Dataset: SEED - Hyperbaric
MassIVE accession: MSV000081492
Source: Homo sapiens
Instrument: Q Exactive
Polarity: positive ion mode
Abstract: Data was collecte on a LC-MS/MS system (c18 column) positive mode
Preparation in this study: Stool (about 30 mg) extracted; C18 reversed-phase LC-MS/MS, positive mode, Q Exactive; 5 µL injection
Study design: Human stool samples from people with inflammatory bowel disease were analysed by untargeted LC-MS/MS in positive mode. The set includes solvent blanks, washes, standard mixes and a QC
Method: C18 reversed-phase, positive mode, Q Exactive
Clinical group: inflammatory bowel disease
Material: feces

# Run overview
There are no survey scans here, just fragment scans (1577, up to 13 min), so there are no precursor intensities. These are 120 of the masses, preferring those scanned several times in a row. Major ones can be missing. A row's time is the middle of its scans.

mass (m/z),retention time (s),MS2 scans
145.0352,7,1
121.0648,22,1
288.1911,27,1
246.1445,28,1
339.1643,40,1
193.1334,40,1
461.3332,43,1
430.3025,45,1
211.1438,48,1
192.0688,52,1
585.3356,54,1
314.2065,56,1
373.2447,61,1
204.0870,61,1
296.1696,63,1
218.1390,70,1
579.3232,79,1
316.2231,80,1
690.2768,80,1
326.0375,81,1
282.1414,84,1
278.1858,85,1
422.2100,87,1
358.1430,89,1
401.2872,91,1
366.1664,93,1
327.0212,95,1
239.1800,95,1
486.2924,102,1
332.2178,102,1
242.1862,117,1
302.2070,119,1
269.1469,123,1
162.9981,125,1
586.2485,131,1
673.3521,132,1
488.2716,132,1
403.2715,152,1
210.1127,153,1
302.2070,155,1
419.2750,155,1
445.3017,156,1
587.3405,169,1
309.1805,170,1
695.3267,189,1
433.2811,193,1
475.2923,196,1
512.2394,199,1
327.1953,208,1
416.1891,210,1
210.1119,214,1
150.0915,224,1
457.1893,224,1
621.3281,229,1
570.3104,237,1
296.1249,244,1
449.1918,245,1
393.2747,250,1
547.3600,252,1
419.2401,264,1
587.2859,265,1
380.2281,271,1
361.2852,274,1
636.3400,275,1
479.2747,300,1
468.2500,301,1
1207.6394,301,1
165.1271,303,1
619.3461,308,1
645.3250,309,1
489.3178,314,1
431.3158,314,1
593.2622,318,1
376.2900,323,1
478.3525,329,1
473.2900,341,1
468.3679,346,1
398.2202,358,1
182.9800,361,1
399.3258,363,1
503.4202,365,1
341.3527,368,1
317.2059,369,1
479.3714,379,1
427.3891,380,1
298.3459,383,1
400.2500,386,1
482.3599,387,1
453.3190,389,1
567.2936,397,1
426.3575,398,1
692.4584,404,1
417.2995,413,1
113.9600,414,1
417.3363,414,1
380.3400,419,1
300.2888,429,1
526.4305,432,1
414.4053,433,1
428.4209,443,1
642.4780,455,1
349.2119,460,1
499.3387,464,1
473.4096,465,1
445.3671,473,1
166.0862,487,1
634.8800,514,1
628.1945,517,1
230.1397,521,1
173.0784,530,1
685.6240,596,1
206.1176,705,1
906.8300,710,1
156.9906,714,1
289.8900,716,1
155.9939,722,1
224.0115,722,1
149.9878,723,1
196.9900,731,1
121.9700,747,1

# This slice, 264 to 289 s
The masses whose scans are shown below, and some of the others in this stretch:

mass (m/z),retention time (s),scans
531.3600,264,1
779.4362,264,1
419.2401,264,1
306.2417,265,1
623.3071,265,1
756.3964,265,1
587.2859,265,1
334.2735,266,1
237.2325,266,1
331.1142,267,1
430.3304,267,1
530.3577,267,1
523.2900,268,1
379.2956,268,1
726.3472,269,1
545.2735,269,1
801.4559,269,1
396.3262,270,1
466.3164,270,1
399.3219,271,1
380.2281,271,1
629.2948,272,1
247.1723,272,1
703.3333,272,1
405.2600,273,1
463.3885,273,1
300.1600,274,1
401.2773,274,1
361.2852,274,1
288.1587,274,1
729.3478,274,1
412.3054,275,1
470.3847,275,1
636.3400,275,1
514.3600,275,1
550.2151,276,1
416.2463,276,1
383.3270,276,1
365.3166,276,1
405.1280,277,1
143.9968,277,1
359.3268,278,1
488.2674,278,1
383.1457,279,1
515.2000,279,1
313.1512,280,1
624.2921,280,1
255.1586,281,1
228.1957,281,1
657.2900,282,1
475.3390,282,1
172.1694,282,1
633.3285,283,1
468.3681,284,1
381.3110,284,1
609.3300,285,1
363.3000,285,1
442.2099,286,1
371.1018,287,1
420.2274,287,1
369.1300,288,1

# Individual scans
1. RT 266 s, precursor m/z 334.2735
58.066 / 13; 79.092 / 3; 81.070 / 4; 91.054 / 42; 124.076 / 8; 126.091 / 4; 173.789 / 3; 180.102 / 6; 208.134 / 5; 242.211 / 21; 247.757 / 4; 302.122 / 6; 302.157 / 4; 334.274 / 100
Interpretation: Ion C21H36NO2+, likely [M]+ of C21H36NO2; structure open. Likely class: Benzene and substituted derivatives.
Assigned peaks:
  58.066 C3H8N+
  81.070 C6H9+
  91.054 C7H7+
  124.076 C7H10NO+
  126.091 C7H12NO+
  180.102 C10H14NO2+
  208.134 C12H18NO2+
  242.211 C14H28NO2+ (loss of C7H8)
  334.274 C21H36NO2+ precursor
Chance of each structure for C21H36NO2 [M]+:
  C[N+](C)(CCCCCCCCCCCC(=O)O)Cc1ccccc1 (in silico), p=0.20
  something else, p=0.80

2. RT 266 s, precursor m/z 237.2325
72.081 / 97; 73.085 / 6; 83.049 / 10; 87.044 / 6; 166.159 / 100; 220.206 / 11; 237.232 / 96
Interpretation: Ion C15H29N2+, likely [M+H]+ of C15H28N2; structure open.
Assigned peaks:
  72.081 C4H10N+
  166.159 C11H20N+ (loss of C4H9N)
  220.206 C15H26N+ (loss of NH3)
  237.232 C15H29N2+ precursor

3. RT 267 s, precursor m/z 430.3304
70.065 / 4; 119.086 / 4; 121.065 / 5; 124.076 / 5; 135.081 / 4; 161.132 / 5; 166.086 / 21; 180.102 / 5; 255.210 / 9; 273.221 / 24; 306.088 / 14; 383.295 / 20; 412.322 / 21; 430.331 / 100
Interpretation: Composition C27H44NO3+; not identified further.
Assigned peaks:
  70.065 C4H8N+
  119.086 C9H11+
  121.065 C8H9O+
  124.076 C7H10NO+
  135.081 C9H11O+
  161.132 C12H17+
  166.086 C9H12NO2+
  180.102 C10H14NO2+
  255.210 C19H27+
  273.221 C19H29O+
  383.295 C26H39O2+ (loss of CH5NO)
  412.322 C27H42NO2+ (loss of H2O)
  430.331 C27H44NO3+ precursor

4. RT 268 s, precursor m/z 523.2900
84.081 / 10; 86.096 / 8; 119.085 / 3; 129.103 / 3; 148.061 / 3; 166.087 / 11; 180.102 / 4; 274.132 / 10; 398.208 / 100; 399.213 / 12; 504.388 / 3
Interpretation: Low-mass fragments fit 86.096 C5H12N+, 84.081 C5H10N+.

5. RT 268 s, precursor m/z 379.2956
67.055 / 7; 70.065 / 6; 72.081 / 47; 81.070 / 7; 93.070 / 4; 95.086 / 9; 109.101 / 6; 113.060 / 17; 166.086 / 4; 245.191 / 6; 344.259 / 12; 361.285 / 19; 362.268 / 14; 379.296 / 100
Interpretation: Composition C22H39N2O3+; not identified further.
Assigned peaks:
  67.055 C5H7+
  70.065 C4H8N+
  72.081 C4H10N+
  81.070 C6H9+
  93.070 C7H9+
  95.086 C7H11+
  109.101 C8H13+
  113.060 C6H9O2+
  166.086 C9H12NO2+
  245.191 C17H25O+
  344.259 C22H34NO2+ (loss of H2O + NH3)
  361.285 C22H37N2O2+ (loss of H2O)
  362.268 C22H36NO3+ (loss of NH3)
  379.296 C22H39N2O3+ precursor

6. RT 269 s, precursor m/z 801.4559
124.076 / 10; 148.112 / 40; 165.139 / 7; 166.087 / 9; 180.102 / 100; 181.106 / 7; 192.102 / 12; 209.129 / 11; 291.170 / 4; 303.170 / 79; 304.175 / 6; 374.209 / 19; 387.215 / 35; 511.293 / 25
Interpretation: Low-mass fragments fit 166.087 C9H12NO2+, 165.139 C10H17N2+, 148.112 C10H14N+, 124.076 C7H10NO+.

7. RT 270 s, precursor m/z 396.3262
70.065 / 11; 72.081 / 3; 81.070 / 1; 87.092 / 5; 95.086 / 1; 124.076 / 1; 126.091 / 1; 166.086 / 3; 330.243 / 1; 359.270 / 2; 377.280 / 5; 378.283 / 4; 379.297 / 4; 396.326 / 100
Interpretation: Best ion formula, uncertain: C27H42NO+.

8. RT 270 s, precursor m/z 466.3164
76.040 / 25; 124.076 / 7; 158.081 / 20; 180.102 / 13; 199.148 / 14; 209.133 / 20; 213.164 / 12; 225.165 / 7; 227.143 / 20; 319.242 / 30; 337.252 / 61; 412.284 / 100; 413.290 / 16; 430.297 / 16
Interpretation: Formula C26H43NO6, ion [M+H]+. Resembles glycocholic acid (C12CC(O)CCC1(C)C1CC(O)C3(C)C(C(C)CCC(O)=NCC(=O)O)CCC3C1C(O)C2) but not peak for peak; possibly an isomer. Class: Steroids and steroid derivatives.
Assigned peaks:
  76.040 C2H6NO2+
  158.081 C7H12NO3+
  199.148 C15H19+
  209.133 C16H17+
  213.164 C16H21+
  225.165 C17H21+
  227.143 C16H19O+
  319.242 C24H31+
  337.252 C24H33O+
  412.284 C26H38NO3+ (loss of 3 H2O)
  430.297 C26H40NO4+ (loss of 2 H2O)

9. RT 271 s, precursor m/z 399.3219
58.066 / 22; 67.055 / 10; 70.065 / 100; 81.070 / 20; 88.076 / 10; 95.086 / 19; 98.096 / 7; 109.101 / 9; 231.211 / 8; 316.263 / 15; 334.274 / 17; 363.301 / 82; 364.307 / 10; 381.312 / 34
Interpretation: Composition C22H43N2O4+; not identified further.
Assigned peaks:
  58.066 C3H8N+
  67.055 C5H7+
  70.065 C4H8N+
  81.070 C6H9+
  88.076 C4H10NO+
  95.086 C7H11+
  98.096 C6H12N+
  109.101 C8H13+
  316.263 C21H34NO+
  334.274 C21H36NO2+
  363.301 C22H39N2O2+ (loss of 2 H2O)
  381.312 C22H41N2O3+ (loss of H2O)

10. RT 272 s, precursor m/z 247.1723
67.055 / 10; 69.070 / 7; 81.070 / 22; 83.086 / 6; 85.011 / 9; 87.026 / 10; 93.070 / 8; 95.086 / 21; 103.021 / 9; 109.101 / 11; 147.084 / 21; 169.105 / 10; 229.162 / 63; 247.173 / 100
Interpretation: Formula only (level 4): ion C13H27O2S+; adduct uncertain.
Assigned peaks:
  67.055 C5H7+
  69.070 C5H9+
  81.070 C6H9+
  83.086 C6H11+
  85.011 C4H5S+
  87.026 C4H7S+
  93.070 C7H9+
  95.086 C7H11+
  103.021 C4H7OS+
  109.101 C8H13+
  147.084 C7H15OS+
  169.105 C10H17S+
  229.162 C13H25OS+ (loss of H2O)
  247.173 C13H27O2S+ precursor

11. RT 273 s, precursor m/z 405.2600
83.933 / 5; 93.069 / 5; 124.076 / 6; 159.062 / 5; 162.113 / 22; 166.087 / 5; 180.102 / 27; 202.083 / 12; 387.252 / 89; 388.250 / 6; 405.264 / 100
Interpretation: Low-mass fragments fit 162.113 C7H16NO3+, 124.076 C7H10NO+, 93.069 C7H9+.

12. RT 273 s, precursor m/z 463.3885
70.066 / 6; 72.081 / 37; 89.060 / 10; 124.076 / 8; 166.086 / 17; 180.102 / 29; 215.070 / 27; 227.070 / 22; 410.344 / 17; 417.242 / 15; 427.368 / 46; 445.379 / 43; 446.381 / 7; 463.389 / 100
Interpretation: Ion C28H51N2O3+, likely [M+H]+ of C28H50N2O3; structure open. Likely class: Steroids and steroid derivatives.
Assigned peaks:
  70.066 C4H8N+
  72.081 C4H10N+
  124.076 C7H10NO+
  166.086 C9H12NO2+
  180.102 C10H14NO2+
  427.368 C28H47N2O+ (loss of 2 H2O)
  445.379 C28H49N2O2+ (loss of H2O)
  463.389 C28H51N2O3+ precursor

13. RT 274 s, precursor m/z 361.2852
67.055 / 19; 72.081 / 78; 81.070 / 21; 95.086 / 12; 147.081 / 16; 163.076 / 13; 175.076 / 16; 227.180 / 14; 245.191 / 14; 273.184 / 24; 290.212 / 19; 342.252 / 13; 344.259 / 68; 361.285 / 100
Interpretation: Composition C22H37N2O2+; not identified further.
Assigned peaks:
  67.055 C5H7+
  72.081 C4H10N+
  81.070 C6H9+
  95.086 C7H11+
  147.081 C10H11O+
  163.076 C10H11O2+
  175.076 C11H11O2+
  227.180 C17H23+
  245.191 C17H25O+
  273.184 C18H25O2+ (loss of C4H12N2)
  290.212 C18H28NO2+ (loss of C4H9N)
  344.259 C22H34NO2+ (loss of NH3)
  361.285 C22H37N2O2+ precursor

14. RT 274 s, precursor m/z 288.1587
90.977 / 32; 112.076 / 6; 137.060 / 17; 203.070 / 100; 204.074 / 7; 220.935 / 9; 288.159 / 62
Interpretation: Composition C17H22NO3+; not identified further.
Assigned peaks:
  112.076 C6H10NO+
  137.060 C8H9O2+
  203.070 C12H11O3+ (loss of C5H11N)
  288.159 C17H22NO3+ precursor

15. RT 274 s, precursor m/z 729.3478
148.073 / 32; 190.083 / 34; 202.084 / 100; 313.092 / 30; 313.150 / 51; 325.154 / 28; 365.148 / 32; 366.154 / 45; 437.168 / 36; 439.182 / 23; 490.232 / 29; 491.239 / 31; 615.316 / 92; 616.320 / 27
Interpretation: No annotation.

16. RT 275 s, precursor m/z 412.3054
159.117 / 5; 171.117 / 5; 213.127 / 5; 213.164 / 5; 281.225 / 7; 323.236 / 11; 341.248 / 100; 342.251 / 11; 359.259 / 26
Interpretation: Tentatively Norcholic acid, CC(CC(=O)O)C1CCC2C3C(O)CC4CC(O)CCC4(C)C3CC(O)C12C (C23H38O5, [M+NH4]+). Likely class: Steroids and steroid derivatives.
Assigned peaks:
  159.117 C12H15+
  171.117 C13H15+
  213.127 C15H17O+
  213.164 C16H21+
  323.236 C23H31O+
  341.248 C23H33O2+
  359.259 C23H35O3+ (loss of 2 H2O + NH3)
Chance of each structure for C23H38O5 [M+NH4]+:
  Norcholic acid, CC(CC(=O)O)C1CCC2C3C(O)CC4CC(O)CCC4(C)C3CC(O)C12C, p=0.53
  CC(CCC(=O)O)C1CCC2C1C(O)CC1C2C(O)CC2CC(O)CCC21C, p=0.08
  CC(CCC(=O)O)C1CCC2C3C(O)CC4CC(O)CCC4C3CC(O)C12C, p=0.05
  Noravicholic acid, CC(CC(=O)O)C1C(O)CC2C3C(O)CC4CC(O)CCC4(C)C3CCC21C, p=0.04
  CC(CCC(=O)O)C1C(O)CC2C1CCC1C2C(O)CC2CC(O)CCC21C, p=0.04
  something else, p=0.26

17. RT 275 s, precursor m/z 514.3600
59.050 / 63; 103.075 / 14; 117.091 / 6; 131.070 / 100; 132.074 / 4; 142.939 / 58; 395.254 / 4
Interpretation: Ion C24H52NO10+, likely [M+NH4]+ of C24H48O10; structure open.
Assigned peaks:
  59.050 C3H7O+
  103.075 C5H11O2+
  117.091 C6H13O2+
  131.070 C6H11O3+
Chance of each structure for C24H48O10 [M+NH4]+:
  CC(O)COC(C)COC(C)COC(C)COC(C)COC(C)COC(C)COC(C)C(=O)O (in silico), p=0.16
  CC(O)COC(C)COC(C)COC(C)C(=O)OC(C)COC(C)COC(C)COC(C)CO, p=0.08
  CC(O)COC(C)COC(C)COC(C)COC(C)COC(C)COC(C)COCCC(=O)O, p=0.04
  something else, p=0.72

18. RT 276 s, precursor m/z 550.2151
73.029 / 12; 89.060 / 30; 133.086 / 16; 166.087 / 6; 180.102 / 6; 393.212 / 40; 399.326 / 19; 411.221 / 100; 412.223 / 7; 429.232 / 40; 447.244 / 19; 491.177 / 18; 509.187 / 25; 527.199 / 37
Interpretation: Low-mass fragments fit 133.086 C6H13O3+, 89.060 C4H9O2+, 73.029 C3H5O2+.

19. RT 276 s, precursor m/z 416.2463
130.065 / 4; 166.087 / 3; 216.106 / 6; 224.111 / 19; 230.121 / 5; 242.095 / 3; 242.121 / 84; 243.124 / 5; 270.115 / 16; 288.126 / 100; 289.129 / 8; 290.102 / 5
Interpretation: Ranked ion formulas (unconfirmed): C21H38NO5S+ 0.80. If right, neutral C21H37NO5S, [M+H]+. Under C21H38NO5S+: peaks explained: 288.126 C13H22NO4S+, 270.115 C13H20NO3S+, 242.121 C12H20NO2S+, 230.121 C11H20NO2S+, 224.111 C12H18NOS+, 216.106 C10H18NO2S+.

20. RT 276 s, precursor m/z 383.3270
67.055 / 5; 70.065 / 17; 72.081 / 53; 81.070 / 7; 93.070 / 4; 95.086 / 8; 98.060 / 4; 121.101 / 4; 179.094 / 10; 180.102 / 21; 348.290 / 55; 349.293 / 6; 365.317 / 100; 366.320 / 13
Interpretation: Ion C22H43N2O3+, likely [M+H]+ of C22H42N2O3; structure open.
Assigned peaks:
  67.055 C5H7+
  70.065 C4H8N+
  72.081 C4H10N+
  81.070 C6H9+
  93.070 C7H9+
  95.086 C7H11+
  98.060 C5H8NO+
  180.102 C10H14NO2+
  348.290 C22H38NO2+ (loss of H2O + NH3)
  365.317 C22H41N2O2+ (loss of H2O)

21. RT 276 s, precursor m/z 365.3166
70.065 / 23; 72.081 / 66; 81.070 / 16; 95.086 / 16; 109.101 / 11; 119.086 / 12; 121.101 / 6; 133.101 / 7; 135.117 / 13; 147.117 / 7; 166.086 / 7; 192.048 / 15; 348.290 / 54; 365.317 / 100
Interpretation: Appears at about the same time as scan 20, and together they fit one molecule, C22H42N2O3, as [M+H]+ there and [M+H-H2O]+ here. So this ion is probably C22H41N2O2+.
Assigned peaks:
  70.065 C4H8N+
  72.081 C4H10N+
  81.070 C6H9+
  95.086 C7H11+
  109.101 C8H13+
  119.086 C9H11+
  121.101 C9H13+
  133.101 C10H13+
  135.117 C10H15+
  147.117 C11H15+
  166.086 C9H12NO2+
  348.290 C22H38NO2+ (loss of NH3)
  365.317 C22H41N2O2+ precursor

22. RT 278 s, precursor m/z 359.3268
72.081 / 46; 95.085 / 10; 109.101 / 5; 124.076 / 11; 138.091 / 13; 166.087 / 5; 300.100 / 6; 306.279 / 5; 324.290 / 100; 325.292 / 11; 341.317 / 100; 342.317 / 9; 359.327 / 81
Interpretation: Ion C20H43N2O3+, likely [M+H]+ of C20H42N2O3; structure open.
Assigned peaks:
  72.081 C4H10N+
  95.085 C7H11+
  109.101 C8H13+
  124.076 C7H10NO+
  138.091 C8H12NO+
  306.279 C20H36NO+ (loss of 2 H2O + NH3)
  324.290 C20H38NO2+ (loss of H2O + NH3)
  341.317 C20H41N2O2+ (loss of H2O)
  359.327 C20H43N2O3+ precursor
Chance of each structure for C20H42N2O3 [M+H]+:
  NCCCCNC(=O)CCCCCCCCC(O)CCCCCCO (in silico), p=0.09
  NCCCCNC(=O)CCCCCCCC(O)CCCCCCCO (in silico), p=0.07
  something else, p=0.84

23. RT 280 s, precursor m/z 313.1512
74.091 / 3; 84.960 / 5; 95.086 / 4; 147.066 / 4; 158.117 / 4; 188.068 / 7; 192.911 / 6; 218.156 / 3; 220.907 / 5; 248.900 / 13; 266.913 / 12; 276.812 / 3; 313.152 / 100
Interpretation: Low-mass fragments fit 158.117 C8H16NO2+, 95.086 C7H11+.

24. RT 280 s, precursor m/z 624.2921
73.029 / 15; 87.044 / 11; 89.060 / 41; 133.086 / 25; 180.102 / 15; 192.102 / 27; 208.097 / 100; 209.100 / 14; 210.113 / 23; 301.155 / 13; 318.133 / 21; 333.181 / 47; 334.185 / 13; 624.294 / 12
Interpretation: Low-mass fragments fit 133.086 C6H13O3+, 89.060 C4H9O2+, 87.044 C4H7O2+, 73.029 C3H5O2+.

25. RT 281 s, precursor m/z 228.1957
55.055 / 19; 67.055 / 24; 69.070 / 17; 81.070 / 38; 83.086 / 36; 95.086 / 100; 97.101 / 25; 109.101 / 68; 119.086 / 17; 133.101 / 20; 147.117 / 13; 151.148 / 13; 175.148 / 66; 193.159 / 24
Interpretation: Composition C13H26NO2+; not identified further. Likely class: Fatty Acyls.
Assigned peaks:
  55.055 C4H7+
  67.055 C5H7+
  69.070 C5H9+
  81.070 C6H9+
  83.086 C6H11+
  95.086 C7H11+
  97.101 C7H13+
  109.101 C8H13+
  119.086 C9H11+
  133.101 C10H13+
  147.117 C11H15+
  151.148 C11H19+ (loss of C2H7NO2)
  175.148 C13H19+ (loss of 2 H2O + NH3)
  193.159 C13H21O+ (loss of H2O + NH3)

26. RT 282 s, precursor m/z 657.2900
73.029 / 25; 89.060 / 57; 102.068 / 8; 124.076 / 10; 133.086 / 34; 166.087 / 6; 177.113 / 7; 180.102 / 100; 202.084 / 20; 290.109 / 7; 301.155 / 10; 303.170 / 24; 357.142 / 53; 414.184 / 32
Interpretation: Best ion formula, uncertain: C34H42N4NaO8+. Another ion of the same compound would help confirm this.
Assigned peaks:
  73.029 C3H5O2+
  124.076 C7H10NO+
  166.087 C9H12NO2+
  180.102 C10H14NO2+
  202.084 C10H13NNaO2+
  301.155 C17H21N2O3+
  303.170 C17H23N2O3+
  357.142 C17H22N2NaO5+

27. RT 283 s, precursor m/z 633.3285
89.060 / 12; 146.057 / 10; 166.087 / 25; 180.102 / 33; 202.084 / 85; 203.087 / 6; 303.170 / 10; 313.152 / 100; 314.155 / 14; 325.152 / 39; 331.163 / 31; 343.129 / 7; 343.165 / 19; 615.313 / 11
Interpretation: Ion C33H46N4NaO7+, likely [M+Na]+ of C33H46N4O7; structure open.
Assigned peaks:
  146.057 C7H9NNaO+
  166.087 C9H12NO2+
  180.102 C10H14NO2+
  202.084 C10H13NNaO2+
  303.170 C17H23N2O3+
  331.163 C16H24N2NaO4+
  343.165 C19H23N2O4+
  615.313 C33H44N4NaO6+ (loss of H2O)

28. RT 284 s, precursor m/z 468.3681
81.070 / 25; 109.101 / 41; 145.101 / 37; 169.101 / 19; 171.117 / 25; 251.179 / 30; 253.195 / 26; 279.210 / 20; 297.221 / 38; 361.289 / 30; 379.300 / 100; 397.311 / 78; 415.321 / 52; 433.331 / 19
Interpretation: Ion C27H50NO5+, likely [M+NH4]+ of C27H46O5; structure open. Likely class: Steroids and steroid derivatives.
Assigned peaks:
  81.070 C6H9+
  109.101 C8H13+
  145.101 C11H13+
  169.101 C13H13+
  171.117 C13H15+
  251.179 C19H23+
  253.195 C19H25+
  379.300 C27H39O+
  397.311 C27H41O2+
  415.321 C27H43O3+ (loss of 2 H2O + NH3)
  433.331 C27H45O4+ (loss of H2O + NH3)

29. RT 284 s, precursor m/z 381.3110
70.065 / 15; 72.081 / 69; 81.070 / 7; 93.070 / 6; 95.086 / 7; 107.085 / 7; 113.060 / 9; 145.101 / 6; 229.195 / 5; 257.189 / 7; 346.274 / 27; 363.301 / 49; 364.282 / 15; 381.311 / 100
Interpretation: Ion C22H41N2O3+, likely [M+H]+ of C22H40N2O3; structure open.
Assigned peaks:
  70.065 C4H8N+
  72.081 C4H10N+
  81.070 C6H9+
  93.070 C7H9+
  95.086 C7H11+
  107.085 C8H11+
  113.060 C6H9O2+
  145.101 C11H13+
  346.274 C22H36NO2+ (loss of H2O + NH3)
  363.301 C22H39N2O2+ (loss of H2O)
  381.311 C22H41N2O3+ precursor
Chance of each structure for C22H40N2O3 [M+H]+:
  CCCCCC(O)C=CC1CCC(=O)C1CCCCC(=O)NCCCCN (in silico), p=0.10
  something else, p=0.90

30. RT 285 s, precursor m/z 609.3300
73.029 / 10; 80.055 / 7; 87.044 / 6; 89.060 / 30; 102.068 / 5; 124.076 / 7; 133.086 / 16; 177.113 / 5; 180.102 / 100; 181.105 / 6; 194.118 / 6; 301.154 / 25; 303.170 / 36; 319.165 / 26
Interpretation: Low-mass fragments fit 133.086 C6H13O3+, 124.076 C7H10NO+, 89.060 C4H9O2+, 87.044 C4H7O2+, 73.029 C3H5O2+.

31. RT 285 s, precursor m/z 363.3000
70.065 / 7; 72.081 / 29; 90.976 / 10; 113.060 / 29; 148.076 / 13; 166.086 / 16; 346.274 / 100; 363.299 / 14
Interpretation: Appears at about the same time as scan 29, and the two masses fit one molecule, C22H40N2O3, as [M+H]+ there and [M+H-H2O]+ here. That would make the ion C22H39N2O2+.
Assigned peaks:
  70.065 C4H8N+
  72.081 C4H10N+
  113.060 C6H9O2+
  148.076 C9H10NO+
  166.086 C9H12NO2+
  346.274 C22H36NO2+ (loss of NH3)
  363.299 C22H39N2O2+ precursor

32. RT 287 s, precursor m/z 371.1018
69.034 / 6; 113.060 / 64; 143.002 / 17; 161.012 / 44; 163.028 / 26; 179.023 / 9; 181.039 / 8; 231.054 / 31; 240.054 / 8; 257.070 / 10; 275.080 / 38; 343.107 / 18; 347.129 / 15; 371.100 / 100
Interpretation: Losses from the precursor: CO to 343.107. Low-mass fragments fit 113.060 C6H9O2+, 69.034 C4H5O+.

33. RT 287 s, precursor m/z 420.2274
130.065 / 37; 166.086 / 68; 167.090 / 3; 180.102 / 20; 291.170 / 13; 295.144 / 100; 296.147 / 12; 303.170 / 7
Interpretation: Best ion formula, uncertain: C25H30N3O3+.
Assigned peaks:
  130.065 C9H8N+
  166.086 C9H12NO2+
  180.102 C10H14NO2+
  291.170 C16H23N2O3+
  295.144 C18H19N2O2+
  303.170 C17H23N2O3+

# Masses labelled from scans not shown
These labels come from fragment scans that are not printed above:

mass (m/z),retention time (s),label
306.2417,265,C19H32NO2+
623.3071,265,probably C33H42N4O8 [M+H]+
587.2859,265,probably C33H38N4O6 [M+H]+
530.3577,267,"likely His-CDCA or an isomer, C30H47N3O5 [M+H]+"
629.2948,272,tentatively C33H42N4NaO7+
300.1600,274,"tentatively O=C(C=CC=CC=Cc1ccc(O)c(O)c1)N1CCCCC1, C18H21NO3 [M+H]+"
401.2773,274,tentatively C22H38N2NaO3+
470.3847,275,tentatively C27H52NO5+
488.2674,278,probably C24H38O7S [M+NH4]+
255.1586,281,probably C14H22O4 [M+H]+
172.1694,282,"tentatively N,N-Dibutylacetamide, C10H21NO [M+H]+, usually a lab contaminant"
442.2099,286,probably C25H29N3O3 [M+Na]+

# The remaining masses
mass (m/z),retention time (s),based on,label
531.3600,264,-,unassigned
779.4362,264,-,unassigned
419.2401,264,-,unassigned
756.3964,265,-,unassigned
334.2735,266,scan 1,probably C21H36NO2 [M]+
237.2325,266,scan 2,probably C15H28N2 [M+H]+
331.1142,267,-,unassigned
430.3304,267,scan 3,C27H44NO3+
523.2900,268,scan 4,unassigned
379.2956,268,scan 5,C22H39N2O3+
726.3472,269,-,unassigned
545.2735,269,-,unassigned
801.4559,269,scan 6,unassigned
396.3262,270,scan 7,tentatively C27H42NO+
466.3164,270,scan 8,"tentatively glycocholic acid or an isomer, C26H43NO6 [M+H]+"
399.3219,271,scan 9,C22H43N2O4+
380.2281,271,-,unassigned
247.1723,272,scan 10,C13H27O2S+
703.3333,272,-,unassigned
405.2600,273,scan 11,unassigned
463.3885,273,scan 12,probably C28H50N2O3 [M+H]+
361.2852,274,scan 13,C22H37N2O2+
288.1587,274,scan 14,C17H22NO3+
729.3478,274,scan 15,unassigned
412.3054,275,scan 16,"tentatively Norcholic acid, C23H38O5 [M+NH4]+"
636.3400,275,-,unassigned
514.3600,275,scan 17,probably C24H48O10 [M+NH4]+
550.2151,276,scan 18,unassigned
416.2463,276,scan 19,unassigned
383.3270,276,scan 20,probably C22H42N2O3 [M+H]+
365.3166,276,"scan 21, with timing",probably [M+H-H2O]+ of the molecule that gives 383.3270 (C22H42N2O3)
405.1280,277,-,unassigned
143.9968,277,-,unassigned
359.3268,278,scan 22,probably C20H42N2O3 [M+H]+
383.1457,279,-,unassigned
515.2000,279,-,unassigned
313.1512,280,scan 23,unassigned
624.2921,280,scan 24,unassigned
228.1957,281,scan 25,C13H26NO2+
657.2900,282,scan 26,tentatively C34H42N4NaO8+
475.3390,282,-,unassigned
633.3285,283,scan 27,probably C33H46N4O7 [M+Na]+
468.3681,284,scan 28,probably C27H46O5 [M+NH4]+
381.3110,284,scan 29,probably C22H40N2O3 [M+H]+
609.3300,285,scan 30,unassigned
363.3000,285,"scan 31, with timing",probably [M+H-H2O]+ of the molecule that gives 381.3110 (C22H40N2O3)
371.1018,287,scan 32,unassigned
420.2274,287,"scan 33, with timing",probably [M+H]+ of the molecule that gives 442.2099 (C25H29N3O3)
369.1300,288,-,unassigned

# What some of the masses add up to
- At 276 s, 2 masses probably come from one molecule, C22H42N2O3: 383.3270 [M+H]+ and 365.3166 [M+H-H2O]+.
- At 284 s, 2 masses probably come from one molecule, C22H40N2O3: 381.3110 [M+H]+ and 363.3000 [M+H-H2O]+.
- At 286 s, 2 masses probably come from one molecule, C25H29N3O3: 442.2099 [M+Na]+ and 420.2274 [M+H]+.